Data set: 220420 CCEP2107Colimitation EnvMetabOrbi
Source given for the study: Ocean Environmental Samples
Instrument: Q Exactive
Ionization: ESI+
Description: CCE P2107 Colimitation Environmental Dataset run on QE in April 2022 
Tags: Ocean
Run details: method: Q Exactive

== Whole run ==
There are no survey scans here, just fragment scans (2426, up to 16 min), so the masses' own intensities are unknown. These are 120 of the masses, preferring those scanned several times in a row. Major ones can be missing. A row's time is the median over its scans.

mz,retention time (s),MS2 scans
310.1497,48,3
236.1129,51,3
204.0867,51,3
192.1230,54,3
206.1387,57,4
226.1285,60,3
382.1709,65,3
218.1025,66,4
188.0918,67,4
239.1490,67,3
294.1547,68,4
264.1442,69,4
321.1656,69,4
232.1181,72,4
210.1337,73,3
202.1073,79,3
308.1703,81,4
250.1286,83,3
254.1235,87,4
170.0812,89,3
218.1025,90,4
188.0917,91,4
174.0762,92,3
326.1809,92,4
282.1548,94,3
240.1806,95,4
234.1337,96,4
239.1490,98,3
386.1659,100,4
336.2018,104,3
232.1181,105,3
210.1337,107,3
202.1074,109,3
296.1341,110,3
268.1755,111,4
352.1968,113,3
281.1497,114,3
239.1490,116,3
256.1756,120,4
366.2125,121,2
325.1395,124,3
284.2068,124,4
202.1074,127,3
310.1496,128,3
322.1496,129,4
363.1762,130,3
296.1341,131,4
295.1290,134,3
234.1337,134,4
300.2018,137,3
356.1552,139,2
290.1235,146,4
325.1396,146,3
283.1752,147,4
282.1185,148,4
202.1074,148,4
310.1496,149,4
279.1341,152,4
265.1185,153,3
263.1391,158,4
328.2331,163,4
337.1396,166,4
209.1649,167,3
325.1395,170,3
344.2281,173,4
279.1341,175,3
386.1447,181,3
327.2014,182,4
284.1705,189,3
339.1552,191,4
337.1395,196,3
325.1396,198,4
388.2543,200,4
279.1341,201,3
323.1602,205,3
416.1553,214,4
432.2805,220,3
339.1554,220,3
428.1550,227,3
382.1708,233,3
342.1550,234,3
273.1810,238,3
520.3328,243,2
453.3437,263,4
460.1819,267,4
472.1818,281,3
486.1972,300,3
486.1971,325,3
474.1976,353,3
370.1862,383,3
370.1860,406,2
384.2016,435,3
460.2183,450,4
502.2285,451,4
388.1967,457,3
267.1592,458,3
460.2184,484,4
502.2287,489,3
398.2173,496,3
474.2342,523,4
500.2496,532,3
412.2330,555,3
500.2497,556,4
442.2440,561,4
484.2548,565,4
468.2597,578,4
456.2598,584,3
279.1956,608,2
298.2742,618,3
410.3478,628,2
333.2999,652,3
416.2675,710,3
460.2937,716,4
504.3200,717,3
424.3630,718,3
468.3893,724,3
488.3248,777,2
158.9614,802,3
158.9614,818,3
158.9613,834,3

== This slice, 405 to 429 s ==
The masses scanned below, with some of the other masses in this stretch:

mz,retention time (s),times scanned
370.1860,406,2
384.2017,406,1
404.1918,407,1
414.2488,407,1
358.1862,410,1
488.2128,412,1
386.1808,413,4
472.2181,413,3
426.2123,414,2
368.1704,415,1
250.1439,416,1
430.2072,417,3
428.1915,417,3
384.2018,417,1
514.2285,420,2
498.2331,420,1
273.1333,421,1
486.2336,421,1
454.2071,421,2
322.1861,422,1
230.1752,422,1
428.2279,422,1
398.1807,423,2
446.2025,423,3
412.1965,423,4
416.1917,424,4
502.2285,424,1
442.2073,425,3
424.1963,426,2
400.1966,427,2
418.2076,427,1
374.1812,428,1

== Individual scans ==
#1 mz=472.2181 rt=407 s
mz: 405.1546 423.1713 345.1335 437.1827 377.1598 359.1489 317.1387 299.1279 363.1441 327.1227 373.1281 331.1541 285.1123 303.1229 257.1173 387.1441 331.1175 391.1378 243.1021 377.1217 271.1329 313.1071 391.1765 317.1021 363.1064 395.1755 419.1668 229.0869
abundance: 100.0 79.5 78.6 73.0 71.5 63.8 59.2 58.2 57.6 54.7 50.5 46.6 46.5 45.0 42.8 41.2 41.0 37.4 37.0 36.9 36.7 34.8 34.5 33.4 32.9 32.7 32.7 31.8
C22H34NO10+; most likely C22H30O10 as [M+NH4]+. No structure assigned. Confidence 0.97.
Annotated peaks:
m/z 229.0869 C14H13O3+
m/z 243.1021 C15H15O3+
m/z 257.1173 C16H17O3+
m/z 327.1227 C19H19O5+
m/z 331.1541 C19H23O5+
m/z 345.1335 C19H21O6+
m/z 359.1489 C20H23O6+
m/z 363.1441 C19H23O7+
m/z 373.1281 C20H21O7+
m/z 377.1598 C20H25O7+
m/z 387.1441 C21H23O7+
m/z 391.1765 C21H27O7+
m/z 405.1546 C21H25O8+

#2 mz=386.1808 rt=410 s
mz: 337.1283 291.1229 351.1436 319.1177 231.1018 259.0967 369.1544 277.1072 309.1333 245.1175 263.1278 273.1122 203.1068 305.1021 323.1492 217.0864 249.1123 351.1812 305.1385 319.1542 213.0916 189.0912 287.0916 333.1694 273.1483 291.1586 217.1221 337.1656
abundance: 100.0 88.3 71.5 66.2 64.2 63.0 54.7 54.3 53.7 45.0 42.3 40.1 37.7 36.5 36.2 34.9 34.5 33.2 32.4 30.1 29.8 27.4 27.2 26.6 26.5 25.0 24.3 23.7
C18H28NO8+; most likely C18H24O8 as [M+NH4]+. No structure assigned. Confidence 0.97.
Annotated peaks:
m/z 189.0912 C12H13O2+
m/z 203.1068 C13H15O2+
m/z 217.1221 C14H17O2+
m/z 245.1175 C15H17O3+
m/z 249.1123 C14H17O4+
m/z 259.0967 C15H15O4+
m/z 263.1278 C15H19O4+
m/z 273.1122 C16H17O4+
m/z 273.1483 C17H21O3+
m/z 277.1072 C15H17O5+
m/z 287.0916 C16H15O5+
m/z 291.1229 C16H19O5+
m/z 291.1586 C17H23O4+ (CH5NO4 lost)
m/z 305.1021 C16H17O6+
m/z 305.1385 C17H21O5+
m/z 309.1333 C16H21O6+ (C2H7NO2 lost)
m/z 319.1177 C17H19O6+
m/z 323.1492 C17H23O6+ (CH5NO2 lost)
m/z 337.1283 C17H21O7+
m/z 351.1436 C18H23O7+ (H2O + NH3 lost)
m/z 369.1544 C18H25O8+ (NH3 lost)

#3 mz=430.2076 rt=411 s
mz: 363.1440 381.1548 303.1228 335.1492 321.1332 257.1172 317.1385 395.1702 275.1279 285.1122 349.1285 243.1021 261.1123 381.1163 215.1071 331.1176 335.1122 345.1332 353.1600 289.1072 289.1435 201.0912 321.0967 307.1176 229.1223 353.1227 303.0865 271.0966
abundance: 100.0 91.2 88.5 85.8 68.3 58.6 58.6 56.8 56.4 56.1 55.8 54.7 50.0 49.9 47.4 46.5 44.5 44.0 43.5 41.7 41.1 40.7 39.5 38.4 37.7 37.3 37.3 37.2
C20H32NO9+; most likely C20H28O9 as [M+NH4]+. No structure assigned. Confidence 0.98.
Annotated peaks:
m/z 201.0912 C13H13O2+
m/z 215.1071 C14H15O2+
m/z 229.1223 C15H17O2+
m/z 285.1122 C17H17O4+
m/z 289.1435 C17H21O4+
m/z 303.1228 C17H19O5+
m/z 317.1385 C18H21O5+
m/z 321.1332 C17H21O6+
m/z 331.1176 C18H19O6+
m/z 335.1122 C17H19O7+
m/z 335.1492 C18H23O6+
m/z 345.1332 C19H21O6+
m/z 349.1285 C18H21O7+
m/z 353.1227 C17H21O8+
m/z 353.1600 C18H25O7+ (C2H7NO2 lost)
m/z 363.1440 C19H23O7+
m/z 381.1548 C19H25O8+
m/z 395.1702 C20H27O8+ (H2O + NH3 lost)

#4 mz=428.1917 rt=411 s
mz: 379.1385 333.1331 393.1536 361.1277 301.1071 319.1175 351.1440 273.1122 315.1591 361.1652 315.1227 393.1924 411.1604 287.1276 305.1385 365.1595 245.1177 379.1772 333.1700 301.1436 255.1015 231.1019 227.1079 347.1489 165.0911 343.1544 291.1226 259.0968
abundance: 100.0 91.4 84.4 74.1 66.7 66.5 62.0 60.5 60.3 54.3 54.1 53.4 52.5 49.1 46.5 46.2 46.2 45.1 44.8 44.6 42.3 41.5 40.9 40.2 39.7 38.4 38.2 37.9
C20H30NO9+; most likely C20H26O9 as [M+NH4]+. No structure assigned. Confidence 0.97.
Annotated peaks:
m/z 165.0911 C10H13O2+
m/z 231.1019 C14H15O3+
m/z 245.1177 C15H17O3+
m/z 287.1276 C17H19O4+
m/z 291.1226 C16H19O5+
m/z 301.1071 C17H17O5+
m/z 301.1436 C18H21O4+
m/z 305.1385 C17H21O5+
m/z 315.1227 C18H19O5+
m/z 315.1591 C19H23O4+
m/z 319.1175 C17H19O6+
m/z 333.1331 C18H21O6+
m/z 333.1700 C19H25O5+ (CH5NO4 lost)
m/z 347.1489 C19H23O6+
m/z 351.1440 C18H23O7+ (C2H7NO2 lost)
m/z 361.1277 C19H21O7+
m/z 365.1595 C19H25O7+ (CH5NO2 lost)
m/z 379.1385 C19H23O8+
m/z 393.1536 C20H25O8+ (H2O + NH3 lost)

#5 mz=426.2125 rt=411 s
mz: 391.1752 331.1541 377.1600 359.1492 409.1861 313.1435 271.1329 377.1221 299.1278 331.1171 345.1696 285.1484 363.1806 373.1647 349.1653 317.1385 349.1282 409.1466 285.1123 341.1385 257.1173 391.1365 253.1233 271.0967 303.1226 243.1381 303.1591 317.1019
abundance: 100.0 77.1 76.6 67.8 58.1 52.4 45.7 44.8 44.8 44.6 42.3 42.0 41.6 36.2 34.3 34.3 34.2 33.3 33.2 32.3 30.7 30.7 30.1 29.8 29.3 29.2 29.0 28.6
C21H32NO8+; most likely C21H28O8 as [M+NH4]+. No structure assigned. Confidence 0.97.
Annotated peaks:
m/z 243.1381 C16H19O2+
m/z 285.1484 C18H21O3+
m/z 299.1278 C18H19O4+
m/z 303.1591 C18H23O4+
m/z 313.1435 C19H21O4+
m/z 317.1385 C18H21O5+
m/z 331.1171 C18H19O6+
m/z 331.1541 C19H23O5+
m/z 341.1385 C20H21O5+
m/z 345.1696 C20H25O5+
m/z 349.1282 C18H21O7+
m/z 349.1653 C19H25O6+ (C2H7NO2 lost)
m/z 359.1492 C20H23O6+
m/z 363.1806 C20H27O6+ (CH5NO2 lost)
m/z 373.1647 C21H25O6+ (2 H2O + NH3 lost)
m/z 377.1600 C20H25O7+
m/z 391.1752 C21H27O7+ (H2O + NH3 lost)
m/z 409.1861 C21H29O8+ (NH3 lost)

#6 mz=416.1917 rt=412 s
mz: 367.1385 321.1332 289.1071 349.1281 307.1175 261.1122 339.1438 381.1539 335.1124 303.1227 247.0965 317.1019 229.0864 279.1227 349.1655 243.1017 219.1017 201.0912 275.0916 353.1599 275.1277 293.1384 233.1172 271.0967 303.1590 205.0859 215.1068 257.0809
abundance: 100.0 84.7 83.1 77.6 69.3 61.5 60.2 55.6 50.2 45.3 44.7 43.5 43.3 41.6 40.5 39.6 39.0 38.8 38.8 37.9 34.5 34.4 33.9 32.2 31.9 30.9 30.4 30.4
C19H30NO9+; most likely C19H26O9 as [M+NH4]+. No structure assigned. Confidence 0.97.
Annotated peaks:
m/z 201.0912 C13H13O2+
m/z 205.0859 C12H13O3+
m/z 215.1068 C14H15O2+
m/z 219.1017 C13H15O3+
m/z 233.1172 C14H17O3+
m/z 271.0967 C16H15O4+
m/z 275.1277 C16H19O4+
m/z 279.1227 C15H19O5+
m/z 289.1071 C16H17O5+
m/z 293.1384 C16H21O5+
m/z 303.1227 C17H19O5+
m/z 303.1590 C18H23O4+
m/z 307.1175 C16H19O6+
m/z 317.1019 C17H17O6+
m/z 321.1332 C17H21O6+
m/z 335.1124 C17H19O7+
m/z 339.1438 C17H23O7+ (C2H7NO2 lost)
m/z 349.1281 C18H21O7+
m/z 353.1599 C18H25O7+ (CH5NO2 lost)
m/z 367.1385 C18H23O8+
m/z 381.1539 C19H25O8+ (H2O + NH3 lost)

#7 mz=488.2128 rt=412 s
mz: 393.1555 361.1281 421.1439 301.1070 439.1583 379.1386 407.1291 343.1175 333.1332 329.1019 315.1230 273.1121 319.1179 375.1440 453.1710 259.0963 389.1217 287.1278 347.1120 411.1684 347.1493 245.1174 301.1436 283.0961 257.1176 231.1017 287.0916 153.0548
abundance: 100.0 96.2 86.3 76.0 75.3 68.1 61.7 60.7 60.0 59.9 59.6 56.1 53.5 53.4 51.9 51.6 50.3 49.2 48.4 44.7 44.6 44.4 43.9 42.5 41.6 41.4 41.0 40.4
C22H34NO11+; most likely C22H30O11 as [M+NH4]+. No structure assigned. Confidence 0.76.
Annotated peaks:
m/z 153.0548 C8H9O3+
m/z 231.1017 C14H15O3+
m/z 245.1174 C15H17O3+
m/z 257.1176 C16H17O3+
m/z 259.0963 C15H15O4+
m/z 343.1175 C19H19O6+
m/z 347.1493 C19H23O6+
m/z 361.1281 C19H21O7+
m/z 375.1440 C20H23O7+
m/z 379.1386 C19H23O8+
m/z 393.1555 C20H25O8+

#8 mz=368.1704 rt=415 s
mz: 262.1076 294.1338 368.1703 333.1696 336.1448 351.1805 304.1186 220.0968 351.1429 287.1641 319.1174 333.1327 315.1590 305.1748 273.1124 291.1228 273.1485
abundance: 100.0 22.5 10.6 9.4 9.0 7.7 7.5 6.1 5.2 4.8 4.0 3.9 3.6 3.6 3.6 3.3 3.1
Tentative composition C18H26NO7+. Confidence 0.62.
Annotated peaks:
m/z 220.0968 C12H14NO3+
m/z 262.1076 C14H16NO4+
m/z 294.1338 C15H20NO5+ (C3H6O2 lost)
m/z 304.1186 C16H18NO5+
m/z 336.1448 C17H22NO6+ (CH4O lost)
m/z 368.1703 C18H26NO7+ precursor

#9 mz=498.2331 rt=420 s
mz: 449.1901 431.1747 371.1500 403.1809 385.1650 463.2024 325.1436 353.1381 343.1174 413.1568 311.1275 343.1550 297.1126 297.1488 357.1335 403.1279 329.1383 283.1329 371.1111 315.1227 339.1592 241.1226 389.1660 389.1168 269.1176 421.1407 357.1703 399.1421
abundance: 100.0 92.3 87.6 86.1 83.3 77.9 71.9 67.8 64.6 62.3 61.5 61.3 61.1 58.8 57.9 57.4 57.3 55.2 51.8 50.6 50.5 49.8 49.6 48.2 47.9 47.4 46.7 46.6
The ion is C24H36NO10+. This scan alone may not settle the call.

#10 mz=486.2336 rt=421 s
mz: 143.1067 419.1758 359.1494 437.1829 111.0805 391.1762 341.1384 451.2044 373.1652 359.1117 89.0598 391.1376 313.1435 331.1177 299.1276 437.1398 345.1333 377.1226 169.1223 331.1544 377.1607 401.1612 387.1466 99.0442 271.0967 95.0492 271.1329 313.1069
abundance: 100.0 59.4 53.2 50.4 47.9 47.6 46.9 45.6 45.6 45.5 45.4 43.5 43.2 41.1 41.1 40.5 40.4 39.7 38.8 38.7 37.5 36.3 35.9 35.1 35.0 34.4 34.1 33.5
The ion is C23H36NO10+. This scan alone may not settle the call.

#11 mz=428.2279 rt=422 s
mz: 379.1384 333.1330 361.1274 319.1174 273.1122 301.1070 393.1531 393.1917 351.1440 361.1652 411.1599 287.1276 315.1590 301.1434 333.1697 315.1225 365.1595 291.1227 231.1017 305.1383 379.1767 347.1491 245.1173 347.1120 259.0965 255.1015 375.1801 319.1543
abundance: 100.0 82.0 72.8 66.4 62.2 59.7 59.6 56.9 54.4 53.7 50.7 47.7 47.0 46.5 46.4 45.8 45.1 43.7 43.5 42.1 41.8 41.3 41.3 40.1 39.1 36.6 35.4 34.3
C21H34NO8+; most likely C21H30O8 as [M+NH4]+. No structure assigned. Much of the strong signal is not assigned to this ion.

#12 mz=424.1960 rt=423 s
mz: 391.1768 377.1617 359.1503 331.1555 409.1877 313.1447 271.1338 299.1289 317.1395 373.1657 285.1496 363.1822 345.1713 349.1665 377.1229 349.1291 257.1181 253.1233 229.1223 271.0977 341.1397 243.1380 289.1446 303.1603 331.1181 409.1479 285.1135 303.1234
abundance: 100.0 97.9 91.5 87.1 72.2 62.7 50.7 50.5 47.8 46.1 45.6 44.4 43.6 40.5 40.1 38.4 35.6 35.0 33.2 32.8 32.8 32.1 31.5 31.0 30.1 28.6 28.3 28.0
Likely metal adduct ion. Confidence 0.71.

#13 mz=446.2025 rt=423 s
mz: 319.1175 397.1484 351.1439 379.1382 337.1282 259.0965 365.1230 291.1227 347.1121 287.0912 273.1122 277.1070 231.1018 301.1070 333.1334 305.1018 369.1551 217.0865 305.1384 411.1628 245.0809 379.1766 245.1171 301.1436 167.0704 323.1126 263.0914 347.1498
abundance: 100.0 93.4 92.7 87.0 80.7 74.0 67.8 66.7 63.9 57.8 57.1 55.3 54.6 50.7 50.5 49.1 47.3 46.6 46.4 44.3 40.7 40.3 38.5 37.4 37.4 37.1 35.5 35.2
C20H32NO10+; most likely C20H28O10 as [M+NH4]+. No structure assigned. Confidence 0.97.
Annotated peaks:
m/z 167.0704 C9H11O3+
m/z 217.0865 C13H13O3+
m/z 231.1018 C14H15O3+
m/z 245.0809 C14H13O4+
m/z 245.1171 C15H17O3+
m/z 301.1070 C17H17O5+
m/z 301.1436 C18H21O4+
m/z 305.1384 C17H21O5+
m/z 319.1175 C17H19O6+
m/z 333.1334 C18H21O6+
m/z 337.1282 C17H21O7+
m/z 347.1121 C18H19O7+
m/z 347.1498 C19H23O6+
m/z 351.1439 C18H23O7+
m/z 365.1230 C18H21O8+
m/z 369.1551 C18H25O8+ (C2H7NO2 lost)
m/z 379.1382 C19H23O8+

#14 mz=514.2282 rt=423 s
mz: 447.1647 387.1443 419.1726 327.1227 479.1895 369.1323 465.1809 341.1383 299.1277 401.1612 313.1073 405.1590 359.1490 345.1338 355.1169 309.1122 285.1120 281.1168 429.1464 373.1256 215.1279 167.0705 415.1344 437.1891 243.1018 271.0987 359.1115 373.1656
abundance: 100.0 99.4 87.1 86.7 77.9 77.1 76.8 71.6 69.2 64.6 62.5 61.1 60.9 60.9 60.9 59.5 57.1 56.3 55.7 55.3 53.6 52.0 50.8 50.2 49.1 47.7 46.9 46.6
Tentative composition C24H36NO11+.

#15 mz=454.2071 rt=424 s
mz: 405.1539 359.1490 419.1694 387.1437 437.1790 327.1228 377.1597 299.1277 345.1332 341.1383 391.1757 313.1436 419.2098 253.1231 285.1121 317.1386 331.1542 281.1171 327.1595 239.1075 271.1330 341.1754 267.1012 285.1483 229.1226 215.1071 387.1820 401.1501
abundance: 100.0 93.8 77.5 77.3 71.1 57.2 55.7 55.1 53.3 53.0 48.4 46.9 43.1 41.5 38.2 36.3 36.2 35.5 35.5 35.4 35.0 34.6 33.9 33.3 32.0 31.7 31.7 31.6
The ion is C22H32NO9+. Confidence 0.99.
Annotated peaks:
m/z 215.1071 C14H15O2+
m/z 229.1226 C15H17O2+
m/z 239.1075 C16H15O2+
m/z 271.1330 C17H19O3+
m/z 285.1483 C18H21O3+
m/z 313.1436 C19H21O4+
m/z 317.1386 C18H21O5+
m/z 327.1228 C19H19O5+
m/z 327.1595 C20H23O4+
m/z 331.1542 C19H23O5+
m/z 341.1383 C20H21O5+
m/z 341.1754 C21H25O4+
m/z 345.1332 C19H21O6+
m/z 359.1490 C20H23O6+
m/z 377.1597 C20H25O7+ (C2H7NO2 lost)
m/z 387.1437 C21H23O7+
m/z 391.1757 C21H27O7+ (CH5NO2 lost)
m/z 405.1539 C21H25O8+
m/z 419.1694 C22H27O8+ (H2O + NH3 lost)

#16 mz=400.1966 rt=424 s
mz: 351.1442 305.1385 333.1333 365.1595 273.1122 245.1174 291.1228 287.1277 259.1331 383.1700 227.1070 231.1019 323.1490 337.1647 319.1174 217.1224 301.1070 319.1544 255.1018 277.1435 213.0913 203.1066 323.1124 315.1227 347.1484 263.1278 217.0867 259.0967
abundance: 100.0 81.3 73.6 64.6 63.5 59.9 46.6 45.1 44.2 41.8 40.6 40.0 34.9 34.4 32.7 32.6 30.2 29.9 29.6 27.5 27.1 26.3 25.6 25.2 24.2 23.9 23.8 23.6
C19H30NO8+; most likely C19H26O8 as [M+NH4]+. No structure assigned. Confidence 0.98.
Annotated peaks:
m/z 203.1066 C13H15O2+
m/z 213.0913 C14H13O2+
m/z 217.0867 C13H13O3+
m/z 217.1224 C14H17O2+
m/z 255.1018 C16H15O3+
m/z 259.1331 C16H19O3+
m/z 263.1278 C15H19O4+
m/z 273.1122 C16H17O4+
m/z 277.1435 C16H21O4+
m/z 287.1277 C17H19O4+
m/z 291.1228 C16H19O5+
m/z 301.1070 C17H17O5+
m/z 305.1385 C17H21O5+
m/z 315.1227 C18H19O5+
m/z 319.1174 C17H19O6+
m/z 319.1544 C18H23O5+
m/z 323.1124 C16H19O7+
m/z 323.1490 C17H23O6+ (C2H7NO2 lost)
m/z 333.1333 C18H21O6+
m/z 337.1647 C18H25O6+ (CH5NO2 lost)
m/z 347.1484 C19H23O6+ (2 H2O + NH3 lost)
m/z 351.1442 C18H23O7+
m/z 365.1595 C19H25O7+ (H2O + NH3 lost)
m/z 383.1700 C19H27O8+ (NH3 lost)

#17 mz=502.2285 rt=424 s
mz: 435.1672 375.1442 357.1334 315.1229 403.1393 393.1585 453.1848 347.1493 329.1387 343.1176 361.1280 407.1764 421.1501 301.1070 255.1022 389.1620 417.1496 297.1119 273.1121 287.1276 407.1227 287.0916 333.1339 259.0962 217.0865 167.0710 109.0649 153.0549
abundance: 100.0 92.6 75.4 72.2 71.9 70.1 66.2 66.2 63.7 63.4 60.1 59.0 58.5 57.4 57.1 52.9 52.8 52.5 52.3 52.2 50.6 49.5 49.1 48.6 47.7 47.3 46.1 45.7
Reads as calcium adduct ion (CaC18H39N4O8Na+). Confidence 0.50.

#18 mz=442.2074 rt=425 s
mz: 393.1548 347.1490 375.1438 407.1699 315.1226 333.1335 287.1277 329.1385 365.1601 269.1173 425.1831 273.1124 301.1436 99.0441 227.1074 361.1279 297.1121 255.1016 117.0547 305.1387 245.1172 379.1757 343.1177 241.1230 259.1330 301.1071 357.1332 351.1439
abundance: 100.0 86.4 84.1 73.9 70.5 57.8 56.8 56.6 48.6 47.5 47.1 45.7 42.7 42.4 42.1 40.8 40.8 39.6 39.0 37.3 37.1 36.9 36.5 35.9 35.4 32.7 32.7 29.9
C21H32NO9+; most likely C21H28O9 as [M+NH4]+. No structure assigned. Confidence 0.96.
Annotated peaks:
m/z 99.0441 C5H7O2+
m/z 117.0547 C5H9O3+
m/z 227.1074 C15H15O2+
m/z 241.1230 C16H17O2+
m/z 245.1172 C15H17O3+
m/z 259.1330 C16H19O3+
m/z 297.1121 C18H17O4+
m/z 301.1436 C18H21O4+
m/z 305.1387 C17H21O5+
m/z 315.1226 C18H19O5+
m/z 329.1385 C19H21O5+
m/z 333.1335 C18H21O6+
m/z 343.1177 C19H19O6+
m/z 347.1490 C19H23O6+
m/z 351.1439 C18H23O7+ (C3H9NO2 lost)
m/z 357.1332 C20H21O6+
m/z 361.1279 C19H21O7+
m/z 365.1601 C19H25O7+ (C2H7NO2 lost)
m/z 375.1438 C20H23O7+
m/z 379.1757 C20H27O7+ (CH5NO2 lost)
m/z 393.1548 C20H25O8+
m/z 407.1699 C21H27O8+ (H2O + NH3 lost)

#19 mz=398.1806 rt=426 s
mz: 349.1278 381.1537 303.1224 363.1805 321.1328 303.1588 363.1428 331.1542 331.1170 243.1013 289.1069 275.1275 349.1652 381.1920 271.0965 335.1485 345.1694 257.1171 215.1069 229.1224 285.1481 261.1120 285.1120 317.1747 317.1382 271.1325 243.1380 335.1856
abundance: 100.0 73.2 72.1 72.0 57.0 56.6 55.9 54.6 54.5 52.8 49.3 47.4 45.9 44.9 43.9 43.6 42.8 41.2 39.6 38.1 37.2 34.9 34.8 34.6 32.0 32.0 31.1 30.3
C19H28NO8+; most likely C19H24O8 as [M+NH4]+. No structure assigned. Confidence 0.99.
Annotated peaks:
m/z 215.1069 C14H15O2+
m/z 229.1224 C15H17O2+
m/z 243.1380 C16H19O2+
m/z 257.1171 C16H17O3+
m/z 261.1120 C15H17O4+
m/z 271.0965 C16H15O4+
m/z 271.1325 C17H19O3+
m/z 275.1275 C16H19O4+
m/z 285.1120 C17H17O4+
m/z 285.1481 C18H21O3+
m/z 289.1069 C16H17O5+
m/z 303.1224 C17H19O5+
m/z 303.1588 C18H23O4+ (CH5NO4 lost)
m/z 317.1382 C18H21O5+
m/z 321.1328 C17H21O6+ (C2H7NO2 lost)
m/z 331.1170 C18H19O6+
m/z 335.1485 C18H23O6+ (CH5NO2 lost)
m/z 349.1278 C18H21O7+
m/z 381.1537 C19H25O8+ (NH3 lost)

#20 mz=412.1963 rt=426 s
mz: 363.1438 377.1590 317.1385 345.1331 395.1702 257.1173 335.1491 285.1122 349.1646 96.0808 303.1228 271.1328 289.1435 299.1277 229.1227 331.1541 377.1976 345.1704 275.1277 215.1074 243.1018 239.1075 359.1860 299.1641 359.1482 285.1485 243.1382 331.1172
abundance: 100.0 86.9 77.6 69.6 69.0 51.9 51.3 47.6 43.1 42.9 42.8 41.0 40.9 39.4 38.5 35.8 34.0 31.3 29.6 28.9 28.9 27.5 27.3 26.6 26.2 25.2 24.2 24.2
The ion is C20H30NO8+. Confidence 1.00.
Annotated peaks:
m/z 215.1074 C14H15O2+
m/z 229.1227 C15H17O2+
m/z 243.1382 C16H19O2+
m/z 271.1328 C17H19O3+
m/z 275.1277 C16H19O4+
m/z 285.1122 C17H17O4+
m/z 285.1485 C18H21O3+
m/z 289.1435 C17H21O4+
m/z 299.1277 C18H19O4+
m/z 299.1641 C19H23O3+
m/z 303.1228 C17H19O5+
m/z 317.1385 C18H21O5+
m/z 331.1172 C18H19O6+
m/z 331.1541 C19H23O5+
m/z 335.1491 C18H23O6+ (C2H7NO2 lost)
m/z 345.1331 C19H21O6+
m/z 349.1646 C19H25O6+ (CH5NO2 lost)
m/z 359.1482 C20H23O6+ (2 H2O + NH3 lost)
m/z 363.1438 C19H23O7+
m/z 377.1590 C20H25O7+ (H2O + NH3 lost)
m/z 395.1702 C20H27O8+ (NH3 lost)

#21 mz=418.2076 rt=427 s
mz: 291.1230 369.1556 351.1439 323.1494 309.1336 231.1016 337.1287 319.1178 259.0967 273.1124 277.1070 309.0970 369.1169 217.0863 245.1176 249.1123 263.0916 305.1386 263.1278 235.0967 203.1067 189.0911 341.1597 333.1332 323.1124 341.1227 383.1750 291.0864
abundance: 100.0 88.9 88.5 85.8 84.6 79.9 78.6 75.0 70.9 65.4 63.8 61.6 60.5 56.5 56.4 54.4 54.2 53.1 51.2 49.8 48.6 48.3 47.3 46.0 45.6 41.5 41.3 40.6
C19H32NO9+; most likely C19H28O9 as [M+NH4]+. No structure assigned. Confidence 0.97.
Annotated peaks:
m/z 189.0911 C12H13O2+
m/z 203.1067 C13H15O2+
m/z 217.0863 C13H13O3+
m/z 273.1124 C16H17O4+
m/z 291.1230 C16H19O5+
m/z 305.1386 C17H21O5+
m/z 309.1336 C16H21O6+
m/z 319.1178 C17H19O6+
m/z 323.1124 C16H19O7+
m/z 323.1494 C17H23O6+
m/z 333.1332 C18H21O6+
m/z 337.1287 C17H21O7+
m/z 341.1227 C16H21O8+
m/z 341.1597 C17H25O7+ (C2H7NO2 lost)
m/z 351.1439 C18H23O7+
m/z 369.1556 C18H25O8+

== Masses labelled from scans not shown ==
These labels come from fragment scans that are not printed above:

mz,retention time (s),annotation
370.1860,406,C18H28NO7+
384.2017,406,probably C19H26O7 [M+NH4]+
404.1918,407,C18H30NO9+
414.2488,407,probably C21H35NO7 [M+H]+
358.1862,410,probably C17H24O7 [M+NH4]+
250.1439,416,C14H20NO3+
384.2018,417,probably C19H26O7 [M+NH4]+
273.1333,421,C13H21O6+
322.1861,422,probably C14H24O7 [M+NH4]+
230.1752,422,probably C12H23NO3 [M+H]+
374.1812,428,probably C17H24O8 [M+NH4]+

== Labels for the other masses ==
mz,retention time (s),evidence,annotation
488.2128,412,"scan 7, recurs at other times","probably C22H30O11 [M+NH4]+ (perhaps background, or a peak's tail)"
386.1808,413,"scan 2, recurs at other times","probably C18H24O8 [M+NH4]+ (perhaps background, or a peak's tail)"
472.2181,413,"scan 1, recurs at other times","probably C22H30O10 [M+NH4]+ (perhaps background, or a peak's tail)"
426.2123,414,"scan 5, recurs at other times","probably C21H28O8 [M+NH4]+ (perhaps background, or a peak's tail)"
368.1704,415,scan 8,tentatively C18H26NO7+
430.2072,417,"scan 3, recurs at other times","probably C20H28O9 [M+NH4]+ (perhaps background, or a peak's tail)"
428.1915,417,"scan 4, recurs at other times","probably C20H26O9 [M+NH4]+ (perhaps background, or a peak's tail)"
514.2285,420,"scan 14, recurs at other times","tentatively C24H36NO11+ (perhaps background, or a peak's tail)"
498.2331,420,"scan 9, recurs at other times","probably C24H36NO10+ (perhaps background, or a peak's tail)"
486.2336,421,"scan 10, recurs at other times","probably C23H36NO10+ (perhaps background, or a peak's tail)"
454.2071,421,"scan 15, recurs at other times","C22H32NO9+ (perhaps background, or a peak's tail)"
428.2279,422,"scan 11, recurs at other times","probably C21H30O8 [M+NH4]+ (the spectrum may be mixed) (perhaps background, or a peak's tail)"
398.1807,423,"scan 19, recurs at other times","probably C19H24O8 [M+NH4]+ (perhaps background, or a peak's tail)"
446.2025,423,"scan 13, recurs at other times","probably C20H28O10 [M+NH4]+ (perhaps background, or a peak's tail)"
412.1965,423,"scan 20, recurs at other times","C20H30NO8+ (perhaps background, or a peak's tail)"
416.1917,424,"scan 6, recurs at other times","probably C19H26O9 [M+NH4]+ (perhaps background, or a peak's tail)"
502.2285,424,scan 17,probably a calcium adduct ion
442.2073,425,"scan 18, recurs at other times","probably C21H28O9 [M+NH4]+ (perhaps background, or a peak's tail)"
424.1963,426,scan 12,probably a metal adduct ion
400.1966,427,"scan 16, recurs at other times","probably C19H26O8 [M+NH4]+ (perhaps background, or a peak's tail)"
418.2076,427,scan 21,probably C19H28O9 [M+NH4]+